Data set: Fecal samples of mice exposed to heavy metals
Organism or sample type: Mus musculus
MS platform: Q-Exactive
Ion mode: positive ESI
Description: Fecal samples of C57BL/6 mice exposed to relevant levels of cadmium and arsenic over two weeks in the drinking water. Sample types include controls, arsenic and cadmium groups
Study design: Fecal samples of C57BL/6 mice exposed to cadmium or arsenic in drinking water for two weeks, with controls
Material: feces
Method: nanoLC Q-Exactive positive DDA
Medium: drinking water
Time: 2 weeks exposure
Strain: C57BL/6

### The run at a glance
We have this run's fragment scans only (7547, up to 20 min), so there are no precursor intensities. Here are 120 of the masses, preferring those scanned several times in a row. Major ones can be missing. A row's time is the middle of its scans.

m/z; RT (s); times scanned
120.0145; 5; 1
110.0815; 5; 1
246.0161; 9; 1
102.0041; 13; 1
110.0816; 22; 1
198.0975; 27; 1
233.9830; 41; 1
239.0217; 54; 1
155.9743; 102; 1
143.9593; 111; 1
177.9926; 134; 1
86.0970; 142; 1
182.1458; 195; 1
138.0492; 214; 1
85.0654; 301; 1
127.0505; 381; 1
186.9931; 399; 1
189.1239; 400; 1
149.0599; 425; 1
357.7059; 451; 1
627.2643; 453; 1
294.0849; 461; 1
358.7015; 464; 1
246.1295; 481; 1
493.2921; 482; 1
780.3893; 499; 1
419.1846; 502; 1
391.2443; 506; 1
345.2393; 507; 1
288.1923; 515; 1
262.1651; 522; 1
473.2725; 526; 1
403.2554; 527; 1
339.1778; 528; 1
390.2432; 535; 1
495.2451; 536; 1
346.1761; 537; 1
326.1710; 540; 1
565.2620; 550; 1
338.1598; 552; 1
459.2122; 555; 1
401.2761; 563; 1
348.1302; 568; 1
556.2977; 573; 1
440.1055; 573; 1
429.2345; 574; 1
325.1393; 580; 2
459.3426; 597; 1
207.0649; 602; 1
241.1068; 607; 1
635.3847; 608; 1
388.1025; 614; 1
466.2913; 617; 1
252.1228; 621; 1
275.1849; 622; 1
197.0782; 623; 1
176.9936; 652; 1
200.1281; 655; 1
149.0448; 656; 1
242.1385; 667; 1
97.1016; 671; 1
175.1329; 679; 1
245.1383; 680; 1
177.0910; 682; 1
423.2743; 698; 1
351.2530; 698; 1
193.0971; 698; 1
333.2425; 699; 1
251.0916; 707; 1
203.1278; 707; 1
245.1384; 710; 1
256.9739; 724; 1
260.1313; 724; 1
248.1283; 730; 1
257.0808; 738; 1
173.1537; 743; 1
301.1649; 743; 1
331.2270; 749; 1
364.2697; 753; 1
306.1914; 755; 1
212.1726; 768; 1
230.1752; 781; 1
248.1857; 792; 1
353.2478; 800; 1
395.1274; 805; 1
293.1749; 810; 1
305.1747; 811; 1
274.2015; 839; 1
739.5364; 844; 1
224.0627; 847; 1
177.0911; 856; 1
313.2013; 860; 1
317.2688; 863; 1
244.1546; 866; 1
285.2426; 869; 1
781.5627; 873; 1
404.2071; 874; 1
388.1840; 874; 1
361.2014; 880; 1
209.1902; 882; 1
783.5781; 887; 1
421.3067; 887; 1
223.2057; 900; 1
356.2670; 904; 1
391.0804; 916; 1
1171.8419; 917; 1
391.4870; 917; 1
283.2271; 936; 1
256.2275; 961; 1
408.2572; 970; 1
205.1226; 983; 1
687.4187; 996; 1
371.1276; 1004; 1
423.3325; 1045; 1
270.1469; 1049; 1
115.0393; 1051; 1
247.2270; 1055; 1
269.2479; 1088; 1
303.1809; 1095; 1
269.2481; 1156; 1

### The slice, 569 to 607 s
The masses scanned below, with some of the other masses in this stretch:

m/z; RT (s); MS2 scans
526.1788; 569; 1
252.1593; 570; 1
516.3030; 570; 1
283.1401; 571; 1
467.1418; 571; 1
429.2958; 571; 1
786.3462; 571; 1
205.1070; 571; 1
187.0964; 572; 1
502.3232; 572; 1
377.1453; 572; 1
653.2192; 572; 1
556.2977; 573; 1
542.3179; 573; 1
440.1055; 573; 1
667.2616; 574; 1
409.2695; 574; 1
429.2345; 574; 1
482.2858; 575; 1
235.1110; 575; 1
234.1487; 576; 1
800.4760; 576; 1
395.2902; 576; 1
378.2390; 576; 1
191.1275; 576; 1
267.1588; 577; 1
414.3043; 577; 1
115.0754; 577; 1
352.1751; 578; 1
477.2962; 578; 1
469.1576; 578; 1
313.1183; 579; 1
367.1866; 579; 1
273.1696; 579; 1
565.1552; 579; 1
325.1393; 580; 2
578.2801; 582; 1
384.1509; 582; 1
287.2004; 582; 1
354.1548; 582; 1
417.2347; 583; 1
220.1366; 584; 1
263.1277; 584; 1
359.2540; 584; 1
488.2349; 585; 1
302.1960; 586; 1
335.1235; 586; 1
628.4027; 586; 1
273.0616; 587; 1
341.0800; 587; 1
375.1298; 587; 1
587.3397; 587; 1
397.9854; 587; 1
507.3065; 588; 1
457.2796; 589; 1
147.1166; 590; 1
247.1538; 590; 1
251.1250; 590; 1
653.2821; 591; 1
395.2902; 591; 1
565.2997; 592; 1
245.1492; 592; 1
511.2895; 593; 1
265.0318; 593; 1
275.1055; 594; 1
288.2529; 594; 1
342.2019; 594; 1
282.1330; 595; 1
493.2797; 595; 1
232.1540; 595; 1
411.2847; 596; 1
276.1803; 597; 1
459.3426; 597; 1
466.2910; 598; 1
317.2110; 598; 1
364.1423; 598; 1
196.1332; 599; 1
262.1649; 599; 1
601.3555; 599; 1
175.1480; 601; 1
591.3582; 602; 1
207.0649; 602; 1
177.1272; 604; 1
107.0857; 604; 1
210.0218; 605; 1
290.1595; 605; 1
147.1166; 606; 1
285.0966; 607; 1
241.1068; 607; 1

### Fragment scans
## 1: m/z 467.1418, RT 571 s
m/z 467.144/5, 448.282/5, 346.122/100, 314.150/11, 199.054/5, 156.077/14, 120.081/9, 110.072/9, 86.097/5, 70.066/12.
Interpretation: Best ion formula, uncertain: C20H27N4O5S2+. Estimated probability 0.60.
Peak formulas, by exact mass: m/z 70.066 C4H8N+ | m/z 86.097 C5H12N+ | m/z 110.072 C5H8N3+ | m/z 120.081 C8H10N+ | m/z 156.077 C6H10N3O2+ | m/z 314.150 C17H20N3O3+ | m/z 346.122 C17H20N3O3S+ | m/z 467.144 C20H27N4O5S2+ (precursor)

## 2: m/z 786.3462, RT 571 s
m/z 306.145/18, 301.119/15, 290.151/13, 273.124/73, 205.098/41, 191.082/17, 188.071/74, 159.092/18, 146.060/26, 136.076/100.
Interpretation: By mass alone: 159.092 C10H11N2+. Commonly read as 159.092 (tryptophan immonium), though other structures fit.

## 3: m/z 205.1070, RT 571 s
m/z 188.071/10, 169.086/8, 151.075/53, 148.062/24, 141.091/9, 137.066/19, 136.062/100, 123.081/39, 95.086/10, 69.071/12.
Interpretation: C9H17O5+; most likely C9H16O5 as [M+H]+. No structure assigned.

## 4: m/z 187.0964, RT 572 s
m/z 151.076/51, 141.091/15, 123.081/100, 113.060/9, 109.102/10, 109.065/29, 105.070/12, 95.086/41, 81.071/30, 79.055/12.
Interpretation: Comes out with scan 3, and together they fit one molecule, C9H16O5, as [M+H]+ there and [M+H-H2O]+ here. The ion is then C9H15O4+.
Peak formulas, by exact mass: m/z 79.055 C6H7+ | m/z 81.071 C6H9+ | m/z 95.086 C7H11+ (loss of C2H4O4) | m/z 105.070 C8H9+ | m/z 109.065 C7H9O+ (loss of C2H6O3) | m/z 109.102 C8H13+ (loss of CH2O4) | m/z 123.081 C8H11O+ (loss of CH2O2 + H2O) | m/z 141.091 C8H13O2+ (loss of CH2O2) | m/z 151.076 C9H11O2+ (loss of 2 H2O)

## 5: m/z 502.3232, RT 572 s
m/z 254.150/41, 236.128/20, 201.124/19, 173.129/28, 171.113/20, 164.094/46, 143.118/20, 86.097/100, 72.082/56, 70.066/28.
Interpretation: C23H44N5O7+; most likely C23H43N5O7 as [M+H]+. No structure assigned. Estimated probability 0.94.
Peak formulas, by exact mass: m/z 70.066 C4H8N+ | m/z 72.082 C4H10N+ | m/z 86.097 C5H12N+ | m/z 143.118 C7H15N2O+ | m/z 164.094 C7H10N5+ | m/z 171.113 C8H15N2O2+ | m/z 173.129 C8H17N2O2+ | m/z 201.124 C9H17N2O3+ | m/z 236.128 C13H18NO3+ | m/z 254.150 C12H20N3O3+

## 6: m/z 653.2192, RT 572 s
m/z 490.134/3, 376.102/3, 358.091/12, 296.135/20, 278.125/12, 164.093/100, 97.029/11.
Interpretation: Tentatively CN(C)c1ncnc2c1ncn2C1OC(COP(=O)(O)OCC2OC(n3cnc4c(N(C)C)ncnc43)C(O)C2O)C(O)C1O or a related isomer (C24H33N10O10P, [M+H]+). Estimated probability 0.51. Class: Purine nucleotides.
Peak formulas, by exact mass: m/z 97.029 C5H5O2+
Structure candidates for C24H33N10O10P [M+H]+, most likely first: 0.35 CN(C)c1ncnc2c1ncn2C1OC(COP(=O)(O)OCC2OC(n3cnc4c(N(C)C)ncnc43)C(O)C2O)C(O)C1O | 0.05 CN(C)c1ncnc2c1ncn2C1OC(COP(=O)(O)OC2C(CO)OC(n3cnc4c(N(C)C)ncnc43)C2O)C(O)C1O (in silico) | 0.05 CN(C)c1ncnc2c1ncn2C1OC(COP(=O)(O)OC2C(O)C(CO)OC2n2cnc3c(N(C)C)ncnc32)C(O)C1O (in silico) | 0.55 none of these

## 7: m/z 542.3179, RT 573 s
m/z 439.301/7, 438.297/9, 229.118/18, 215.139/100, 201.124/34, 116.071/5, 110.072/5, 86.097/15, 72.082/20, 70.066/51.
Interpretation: Tentatively CC(C)CC(N)C(=O)NC(CC(=O)O)C(=O)NC(C(=O)N1CCCC1C(=O)NC(C(=O)O)C(C)C)C(C)C or a related isomer (C25H43N5O8, [M+H]+). Estimated probability 0.52.
Peak formulas, by exact mass: m/z 70.066 C4H8N+ | m/z 72.082 C4H10N+ | m/z 86.097 C5H12N+ | m/z 110.072 C5H8N3+ | m/z 116.071 C5H10NO2+ | m/z 201.124 C9H17N2O3+ | m/z 215.139 C10H19N2O3+ | m/z 229.118 C10H17N2O4+ | m/z 438.297 C23H40N3O5+
Structure candidates for C25H43N5O8 [M+H]+, most likely first: 0.11 CC(C)CC(N)C(=O)NC(CC(=O)O)C(=O)NC(C(=O)N1CCCC1C(=O)NC(C(=O)O)C(C)C)C(C)C | 0.05 CC(C)CC(NC(=O)C(N)CC(=O)O)C(=O)NC(C(=O)N1CCCC1C(=O)NC(C(=O)O)C(C)C)C(C)C (in silico) | 0.03 CCC(C)C(NC(=O)C(N)CC(=O)O)C(=O)NC(C(=O)N1CCCC1C(=O)NC(C(=O)O)C(C)C)C(C)C (in silico) | 0.81 none of these

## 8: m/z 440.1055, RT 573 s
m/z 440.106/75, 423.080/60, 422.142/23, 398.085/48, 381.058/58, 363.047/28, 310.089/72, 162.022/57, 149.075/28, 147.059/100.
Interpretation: Precursor loses NH3 to 423.080.

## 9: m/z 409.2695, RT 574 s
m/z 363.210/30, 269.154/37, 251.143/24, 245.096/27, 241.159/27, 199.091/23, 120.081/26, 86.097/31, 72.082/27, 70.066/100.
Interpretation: C22H37N2O5+; most likely C22H36N2O5 as [M+H]+. No structure assigned. This scan alone may not settle the call. Estimated probability 0.74.
Peak formulas, by exact mass: m/z 70.066 C4H8N+ | m/z 72.082 C4H10N+ | m/z 86.097 C5H12N+ | m/z 120.081 C8H10N+

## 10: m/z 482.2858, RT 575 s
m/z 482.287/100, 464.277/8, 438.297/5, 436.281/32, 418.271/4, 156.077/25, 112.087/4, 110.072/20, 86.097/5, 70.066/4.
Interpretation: C24H40N3O7+; most likely C24H39N3O7 as [M+H]+. No structure assigned. Estimated probability 0.77.
Peak formulas, by exact mass: m/z 70.066 C4H8N+ | m/z 86.097 C5H12N+ | m/z 110.072 C5H8N3+ | m/z 112.087 C5H10N3+ | m/z 156.077 C6H10N3O2+ | m/z 418.271 C23H36N3O4+ (loss of CH2O2 + H2O) | m/z 436.281 C23H38N3O5+ (loss of CH2O2) | m/z 438.297 C23H40N3O5+ (loss of CO2) | m/z 464.277 C24H38N3O6+ (loss of H2O) | m/z 482.287 C24H40N3O7+ (precursor)

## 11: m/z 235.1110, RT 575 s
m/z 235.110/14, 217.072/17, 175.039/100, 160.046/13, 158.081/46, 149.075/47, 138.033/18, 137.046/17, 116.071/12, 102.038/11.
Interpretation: Composition C9H19N2O3S+; not identified further. This scan alone may not settle the call.

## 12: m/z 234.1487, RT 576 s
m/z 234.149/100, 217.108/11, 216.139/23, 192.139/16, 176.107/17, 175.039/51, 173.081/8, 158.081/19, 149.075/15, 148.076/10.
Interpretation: Best ion formula, uncertain: C14H20NO2+.

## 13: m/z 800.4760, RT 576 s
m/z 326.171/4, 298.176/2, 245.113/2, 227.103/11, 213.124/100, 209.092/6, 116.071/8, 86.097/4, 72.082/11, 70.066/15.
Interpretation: By mass alone: 116.071 C5H10NO2+, 72.082 C4H10N+, 70.066 C4H8N+. Commonly read as 70.066 (proline immonium), though other structures fit.

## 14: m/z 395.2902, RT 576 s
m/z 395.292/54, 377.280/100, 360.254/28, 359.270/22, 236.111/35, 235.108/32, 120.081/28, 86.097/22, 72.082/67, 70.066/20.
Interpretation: C22H39N2O4+; most likely C22H38N2O4 as [M+H]+. No structure assigned. Estimated probability 0.75.
Peak formulas, by exact mass: m/z 70.066 C4H8N+ | m/z 72.082 C4H10N+ | m/z 86.097 C5H12N+ | m/z 120.081 C8H10N+ | m/z 359.270 C22H35N2O2+ (loss of 2 H2O) | m/z 360.254 C22H34NO3+ (loss of H2O + NH3) | m/z 377.280 C22H37N2O3+ (loss of H2O) | m/z 395.292 C22H39N2O4+ (precursor)

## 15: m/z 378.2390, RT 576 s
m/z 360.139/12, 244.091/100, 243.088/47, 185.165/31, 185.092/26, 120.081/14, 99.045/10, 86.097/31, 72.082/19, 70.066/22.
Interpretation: Composition C20H32N3O4+; not identified further.

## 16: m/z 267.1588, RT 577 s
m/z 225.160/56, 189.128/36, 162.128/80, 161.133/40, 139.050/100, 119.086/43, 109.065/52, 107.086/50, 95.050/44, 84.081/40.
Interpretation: By mass alone: 162.128 C11H16N+, 161.133 C12H17+, 119.086 C9H11+, 109.065 C7H9O+, 107.086 C8H11+, 95.050 C6H7O+, 84.081 C5H10N+. Commonly read as 84.081 (lysine or pipecolate immonium), though other structures fit.

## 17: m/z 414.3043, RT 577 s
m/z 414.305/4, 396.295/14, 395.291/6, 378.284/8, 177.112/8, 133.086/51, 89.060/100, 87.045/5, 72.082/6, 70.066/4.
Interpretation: C19H44NO8+; most likely C19H40O8 as [M+NH4]+. No structure assigned. Estimated probability 0.90.
Peak formulas, by exact mass: m/z 87.045 C4H7O2+ | m/z 89.060 C4H9O2+ | m/z 133.086 C6H13O3+ | m/z 177.112 C8H17O4+ | m/z 414.305 C19H44NO8+ (precursor)
Structure candidates for C19H40O8 [M+NH4]+, most likely first: 0.15 CCC(C)COCCOCCOCCOCCOCCOCCOCCO | 0.08 CCCCCOCCOCCOCCOCCOCCOCCOCCO | 0.05 CC(C)CCOCCOCCOCCOCCOCCOCCOCCO | 0.72 none of these

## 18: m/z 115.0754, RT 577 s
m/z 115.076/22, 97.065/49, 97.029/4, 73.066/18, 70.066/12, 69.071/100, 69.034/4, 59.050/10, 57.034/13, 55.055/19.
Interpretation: Precursor loses H2O to 97.065, C2H2O to 73.066, CH2O2 to 69.071, C2H4O2 to 55.055. By mass alone: 97.065 C6H9O+, 73.066 C4H9O+, 70.066 C4H8N+, 69.071 C5H9+, 59.050 C3H7O+, 57.034 C3H5O+, 55.055 C4H7+.

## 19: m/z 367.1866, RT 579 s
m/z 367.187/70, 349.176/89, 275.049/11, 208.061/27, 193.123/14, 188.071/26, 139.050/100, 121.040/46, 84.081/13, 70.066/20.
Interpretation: Best ion formula, uncertain: C18H27N2O6+. Estimated probability 0.63.
Peak formulas, by exact mass: m/z 70.066 C4H8N+ | m/z 84.081 C5H10N+ | m/z 121.040 C6H5N2O+ | m/z 139.050 C6H7N2O2+ | m/z 188.071 C11H10NO2+ | m/z 193.123 C12H17O2+ | m/z 208.061 C10H10NO4+ | m/z 349.176 C18H25N2O5+ (loss of H2O) | m/z 367.187 C18H27N2O6+ (precursor)

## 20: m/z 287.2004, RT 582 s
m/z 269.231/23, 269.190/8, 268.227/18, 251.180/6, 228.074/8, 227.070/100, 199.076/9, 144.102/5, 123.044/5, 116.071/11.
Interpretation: Best ion formula, uncertain: C19H27O2+. May be an in-source fragment. Some main peaks are unassigned, so the spectrum may be mixed.

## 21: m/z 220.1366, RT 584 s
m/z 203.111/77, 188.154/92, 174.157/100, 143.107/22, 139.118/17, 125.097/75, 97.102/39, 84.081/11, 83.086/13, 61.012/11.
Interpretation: Best ion formula, uncertain: C10H22NO2S+. This scan alone may not settle the call. Estimated probability 0.81.
Peak formulas, by exact mass: m/z 61.012 C2H5S+ | m/z 83.086 C6H11+ | m/z 84.081 C5H10N+ | m/z 97.102 C7H13+ | m/z 125.097 C8H13O+ | m/z 143.107 C8H15O2+ (loss of C2H7NS) | m/z 203.111 C10H19O2S+ (loss of NH3)

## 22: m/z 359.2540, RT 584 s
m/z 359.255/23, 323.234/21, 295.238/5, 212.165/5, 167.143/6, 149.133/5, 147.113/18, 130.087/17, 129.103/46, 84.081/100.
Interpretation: C18H35N2O5+; most likely C18H34N2O5 as [M+H]+. No structure assigned. Estimated probability 0.90.
Peak formulas, by exact mass: m/z 84.081 C5H10N+ | m/z 129.103 C6H13N2O+ | m/z 130.087 C6H12NO2+ | m/z 147.113 C6H15N2O2+ | m/z 149.133 C11H17+ | m/z 167.143 C11H19O+ | m/z 212.165 C12H22NO2+ | m/z 295.238 C17H31N2O2+ (loss of CH2O2 + H2O) | m/z 323.234 C18H31N2O3+ (loss of 2 H2O) | m/z 359.255 C18H35N2O5+ (precursor)
Structure candidates for C18H34N2O5 [M+H]+, most likely first: 0.13 NCCCCC(NC(=O)CCCCCCCCCCC(=O)O)C(=O)O (in silico) | 0.87 none of these

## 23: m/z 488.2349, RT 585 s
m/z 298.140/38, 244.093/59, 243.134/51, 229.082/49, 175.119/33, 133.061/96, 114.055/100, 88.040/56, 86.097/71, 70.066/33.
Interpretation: C20H34N5O9+; most likely C20H33N5O9 as [M+H]+. No structure assigned. Estimated probability 0.85. Class: Carboxylic acids and derivatives.
Peak formulas, by exact mass: m/z 70.066 C4H8N+ | m/z 86.097 C5H12N+ | m/z 88.040 C3H6NO2+ | m/z 114.055 C5H8NO2+ | m/z 133.061 C4H9N2O3+ | m/z 175.119 C6H15N4O2+ | m/z 229.082 C9H13N2O5+ | m/z 243.134 C11H19N2O4+ | m/z 244.093 C9H14N3O5+ | m/z 298.140 C13H20N3O5+

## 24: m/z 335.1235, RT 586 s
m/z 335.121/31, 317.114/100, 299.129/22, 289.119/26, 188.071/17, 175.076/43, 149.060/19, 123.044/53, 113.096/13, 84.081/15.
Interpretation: Best ion formula, uncertain: C16H19N2O6+. Estimated probability 0.77.
Peak formulas, by exact mass: m/z 84.081 C5H10N+ | m/z 113.096 C7H13O+ | m/z 123.044 C7H7O2+ | m/z 149.060 C9H9O2+ | m/z 175.076 C11H11O2+ | m/z 188.071 C11H10NO2+ | m/z 289.119 C15H17N2O4+ (loss of CH2O2) | m/z 317.114 C16H17N2O5+ (loss of H2O)

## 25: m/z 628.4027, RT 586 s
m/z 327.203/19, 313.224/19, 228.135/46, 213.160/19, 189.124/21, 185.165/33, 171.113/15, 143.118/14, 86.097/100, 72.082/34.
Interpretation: C29H54N7O8+; most likely C29H53N7O8 as [M+H]+. No structure assigned. Estimated probability 0.99.
Peak formulas, by exact mass: m/z 72.082 C4H10N+ | m/z 86.097 C5H12N+ | m/z 143.118 C7H15N2O+ | m/z 171.113 C8H15N2O2+ | m/z 185.165 C10H21N2O+ | m/z 189.124 C8H17N2O3+ | m/z 213.160 C11H21N2O2+ | m/z 228.135 C10H18N3O3+ | m/z 313.224 C15H29N4O3+

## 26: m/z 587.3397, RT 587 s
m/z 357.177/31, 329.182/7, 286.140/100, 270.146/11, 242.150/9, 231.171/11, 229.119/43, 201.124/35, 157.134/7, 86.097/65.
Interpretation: C26H47N6O9+; most likely C26H46N6O9 as [M+H]+. No structure assigned. Estimated probability 0.99.
Peak formulas, by exact mass: m/z 86.097 C5H12N+ | m/z 157.134 C8H17N2O+ | m/z 201.124 C9H17N2O3+ | m/z 229.119 C10H17N2O4+ | m/z 231.171 C11H23N2O3+ | m/z 242.150 C11H20N3O3+ | m/z 270.146 C12H20N3O4+ | m/z 286.140 C12H20N3O5+ | m/z 357.177 C15H25N4O6+

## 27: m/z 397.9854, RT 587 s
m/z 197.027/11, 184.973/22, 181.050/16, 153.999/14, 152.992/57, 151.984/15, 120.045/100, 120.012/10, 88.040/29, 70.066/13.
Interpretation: By mass alone: 88.040 C3H6NO2+, 70.066 C4H8N+.

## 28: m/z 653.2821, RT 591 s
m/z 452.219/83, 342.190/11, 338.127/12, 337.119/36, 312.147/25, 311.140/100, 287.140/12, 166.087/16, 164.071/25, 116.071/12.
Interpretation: Level 4: C36H39F3N2O6 | [M+H]+.
Peak formulas, by exact mass: m/z 116.071 C5H10NO2+ | m/z 164.071 C9H10NO2+ | m/z 166.087 C9H12NO2+ | m/z 287.140 C16H19N2O3+ | m/z 337.119 C19H17N2O4+ | m/z 452.219 C31H28F2N+

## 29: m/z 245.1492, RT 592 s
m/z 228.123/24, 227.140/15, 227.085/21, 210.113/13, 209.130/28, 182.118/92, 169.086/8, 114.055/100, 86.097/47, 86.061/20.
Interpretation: C11H21N2O4+; most likely C11H20N2O4 as [M+H]+. No structure assigned. Estimated probability 0.78.
Peak formulas, by exact mass: m/z 86.061 C4H8NO+ | m/z 86.097 C5H12N+ | m/z 114.055 C5H8NO2+ | m/z 169.086 C9H13O3+ (loss of C2H8N2O) | m/z 182.118 C10H16NO2+ (loss of CH5NO2) | m/z 209.130 C11H17N2O2+ (loss of 2 H2O) | m/z 210.113 C11H16NO3+ (loss of H2O + NH3) | m/z 227.140 C11H19N2O3+ (loss of H2O) | m/z 228.123 C11H18NO4+ (loss of NH3)

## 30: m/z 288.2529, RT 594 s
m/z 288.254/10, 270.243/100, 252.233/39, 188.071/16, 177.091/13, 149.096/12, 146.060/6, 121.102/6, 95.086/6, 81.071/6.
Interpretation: Best ion formula, uncertain: C16H34NO3+. Estimated probability 0.82.
Peak formulas, by exact mass: m/z 81.071 C6H9+ | m/z 95.086 C7H11+ | m/z 121.102 C9H13+ | m/z 149.096 C10H13O+ | m/z 252.233 C16H30NO+ (loss of 2 H2O) | m/z 270.243 C16H32NO2+ (loss of H2O) | m/z 288.254 C16H34NO3+ (precursor)

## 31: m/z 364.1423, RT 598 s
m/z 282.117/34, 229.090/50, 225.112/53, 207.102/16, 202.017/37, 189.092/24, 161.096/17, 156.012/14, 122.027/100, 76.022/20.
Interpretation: C15H26NO7S+; most likely C15H25NO7S as [M+H]+. No structure assigned. Estimated probability 0.96.
Peak formulas, by exact mass: m/z 76.022 C2H6NS+ | m/z 122.027 C3H8NO2S+ | m/z 156.012 C6H6NO2S+ | m/z 161.096 C11H13O+ | m/z 189.092 C12H13O2+ | m/z 202.017 C7H8NO4S+ | m/z 207.102 C12H15O3+ | m/z 225.112 C12H17O4+ | m/z 229.090 C11H17O3S+ | m/z 282.117 C14H20NO3S+

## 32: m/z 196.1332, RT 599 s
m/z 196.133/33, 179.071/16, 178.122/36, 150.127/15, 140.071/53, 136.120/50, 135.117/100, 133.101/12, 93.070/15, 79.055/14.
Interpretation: Composition C11H18NO2+; not identified further. May be an in-source fragment. Estimated probability 0.99.
Peak formulas, by exact mass: m/z 79.055 C6H7+ | m/z 93.070 C7H9+ | m/z 133.101 C10H13+ (loss of CH5NO2) | m/z 135.117 C10H15+ (loss of CH3NO2) | m/z 140.071 C7H10NO2+ (loss of C4H8) | m/z 150.127 C10H16N+ (loss of CH2O2) | m/z 178.122 C11H16NO+ (loss of H2O) | m/z 196.133 C11H18NO2+ (precursor)

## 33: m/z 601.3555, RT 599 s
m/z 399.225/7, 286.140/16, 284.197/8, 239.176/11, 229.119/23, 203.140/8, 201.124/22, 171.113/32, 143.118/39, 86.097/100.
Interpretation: C27H49N6O9+; most likely C27H48N6O9 as [M+H]+. No structure assigned. Estimated probability 0.95. Class: Carboxylic acids and derivatives.
Peak formulas, by exact mass: m/z 86.097 C5H12N+ | m/z 143.118 C7H15N2O+ | m/z 171.113 C8H15N2O2+ | m/z 201.124 C9H17N2O3+ | m/z 203.140 C9H19N2O3+ | m/z 229.119 C10H17N2O4+ | m/z 239.176 C13H23N2O2+ | m/z 284.197 C14H26N3O3+ | m/z 286.140 C12H20N3O5+ | m/z 399.225 C18H31N4O6+

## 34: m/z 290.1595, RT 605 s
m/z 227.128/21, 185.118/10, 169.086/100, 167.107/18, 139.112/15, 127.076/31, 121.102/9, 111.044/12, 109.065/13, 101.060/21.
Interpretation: Composition C13H24NO6+; not identified further. Estimated probability 0.99.
Peak formulas, by exact mass: m/z 101.060 C5H9O2+ | m/z 109.065 C7H9O+ | m/z 111.044 C6H7O2+ | m/z 121.102 C9H13+ | m/z 127.076 C7H11O2+ | m/z 139.112 C9H15O+ | m/z 167.107 C10H15O2+ | m/z 169.086 C9H13O3+ | m/z 185.118 C10H17O3+ | m/z 227.128 C12H19O4+ (loss of CH5NO2)

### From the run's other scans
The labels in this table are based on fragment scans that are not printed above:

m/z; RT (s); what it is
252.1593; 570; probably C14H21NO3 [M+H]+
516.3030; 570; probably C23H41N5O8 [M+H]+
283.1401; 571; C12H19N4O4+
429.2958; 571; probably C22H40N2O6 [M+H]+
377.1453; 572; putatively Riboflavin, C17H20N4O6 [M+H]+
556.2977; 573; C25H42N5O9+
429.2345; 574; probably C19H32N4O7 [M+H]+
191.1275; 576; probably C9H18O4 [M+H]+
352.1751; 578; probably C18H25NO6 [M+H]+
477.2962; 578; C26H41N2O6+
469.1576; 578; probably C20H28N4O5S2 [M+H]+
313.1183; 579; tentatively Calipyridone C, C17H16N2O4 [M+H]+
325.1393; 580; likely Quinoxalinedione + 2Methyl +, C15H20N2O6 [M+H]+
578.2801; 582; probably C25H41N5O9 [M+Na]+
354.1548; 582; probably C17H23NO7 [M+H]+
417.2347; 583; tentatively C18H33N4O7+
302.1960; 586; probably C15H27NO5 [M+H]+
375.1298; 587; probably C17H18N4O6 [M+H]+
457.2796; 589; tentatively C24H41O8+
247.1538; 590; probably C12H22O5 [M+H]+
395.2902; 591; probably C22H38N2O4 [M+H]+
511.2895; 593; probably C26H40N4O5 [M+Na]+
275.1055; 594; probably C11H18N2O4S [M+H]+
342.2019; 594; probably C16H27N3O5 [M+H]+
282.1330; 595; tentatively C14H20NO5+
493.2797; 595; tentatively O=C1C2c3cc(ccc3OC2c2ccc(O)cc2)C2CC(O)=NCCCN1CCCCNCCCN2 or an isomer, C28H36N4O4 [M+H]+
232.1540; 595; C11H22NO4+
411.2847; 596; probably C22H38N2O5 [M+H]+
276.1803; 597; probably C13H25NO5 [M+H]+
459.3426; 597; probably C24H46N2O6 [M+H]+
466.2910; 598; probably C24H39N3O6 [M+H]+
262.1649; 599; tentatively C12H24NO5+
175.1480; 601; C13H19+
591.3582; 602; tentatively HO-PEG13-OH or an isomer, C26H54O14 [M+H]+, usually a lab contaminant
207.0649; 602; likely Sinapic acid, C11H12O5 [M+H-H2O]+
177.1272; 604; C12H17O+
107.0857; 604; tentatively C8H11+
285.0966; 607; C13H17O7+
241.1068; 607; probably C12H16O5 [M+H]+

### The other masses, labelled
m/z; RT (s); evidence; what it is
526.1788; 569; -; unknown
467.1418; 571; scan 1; tentatively C20H27N4O5S2+
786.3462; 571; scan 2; unknown
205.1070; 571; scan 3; probably C9H16O5 [M+H]+
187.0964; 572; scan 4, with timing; probably [M+H-H2O]+ of the molecule that gives 205.1070 (C9H16O5)
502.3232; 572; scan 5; probably C23H43N5O7 [M+H]+
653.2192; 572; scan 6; tentatively CN(C)c1ncnc2c1ncn2C1OC(COP(=O)(O)OCC2OC(n3cnc4c(N(C)C)ncnc43)C(O)C2O)C(O)C1O or an isomer, C24H33N10O10P [M+H]+
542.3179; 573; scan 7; tentatively CC(C)CC(N)C(=O)NC(CC(=O)O)C(=O)NC(C(=O)N1CCCC1C(=O)NC(C(=O)O)C(C)C)C(C)C or an isomer, C25H43N5O8 [M+H]+
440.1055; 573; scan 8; unknown
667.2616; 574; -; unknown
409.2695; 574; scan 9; probably C22H36N2O5 [M+H]+
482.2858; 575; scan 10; probably C24H39N3O7 [M+H]+
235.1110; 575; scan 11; probably C9H19N2O3S+
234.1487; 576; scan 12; tentatively C14H20NO2+
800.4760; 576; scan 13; unknown
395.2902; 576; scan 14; probably C22H38N2O4 [M+H]+
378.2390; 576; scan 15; probably C20H32N3O4+
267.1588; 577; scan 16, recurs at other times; unknown (perhaps background, or a peak's tail)
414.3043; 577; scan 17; probably C19H40O8 [M+NH4]+
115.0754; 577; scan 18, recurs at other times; unknown (perhaps background, or a peak's tail)
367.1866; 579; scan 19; tentatively C18H27N2O6+
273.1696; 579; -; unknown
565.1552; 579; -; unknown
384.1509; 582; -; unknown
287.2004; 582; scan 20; tentatively C19H27O2+ (the spectrum may be mixed)
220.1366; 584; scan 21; tentatively C10H22NO2S+
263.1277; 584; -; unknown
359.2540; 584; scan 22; probably C18H34N2O5 [M+H]+
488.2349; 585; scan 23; probably C20H33N5O9 [M+H]+
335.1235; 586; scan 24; tentatively C16H19N2O6+
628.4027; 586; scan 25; probably C29H53N7O8 [M+H]+
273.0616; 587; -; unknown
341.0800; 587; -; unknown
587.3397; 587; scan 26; probably C26H46N6O9 [M+H]+
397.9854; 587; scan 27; unknown
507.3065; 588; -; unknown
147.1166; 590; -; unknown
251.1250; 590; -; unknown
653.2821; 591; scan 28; probably C36H39F3N2O6 [M+H]+
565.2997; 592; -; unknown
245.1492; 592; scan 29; probably C11H20N2O4 [M+H]+
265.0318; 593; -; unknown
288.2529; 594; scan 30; tentatively C16H34NO3+
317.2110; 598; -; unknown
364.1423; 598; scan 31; probably C15H25NO7S [M+H]+
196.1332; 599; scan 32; C11H18NO2+
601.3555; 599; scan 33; probably C27H48N6O9 [M+H]+
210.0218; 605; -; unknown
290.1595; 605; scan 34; C13H24NO6+
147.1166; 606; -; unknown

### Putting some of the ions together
- At 571 s, 2 masses probably come from one molecule, C9H16O5: 205.1070 [M+H]+ and 187.0964 [M+H-H2O]+.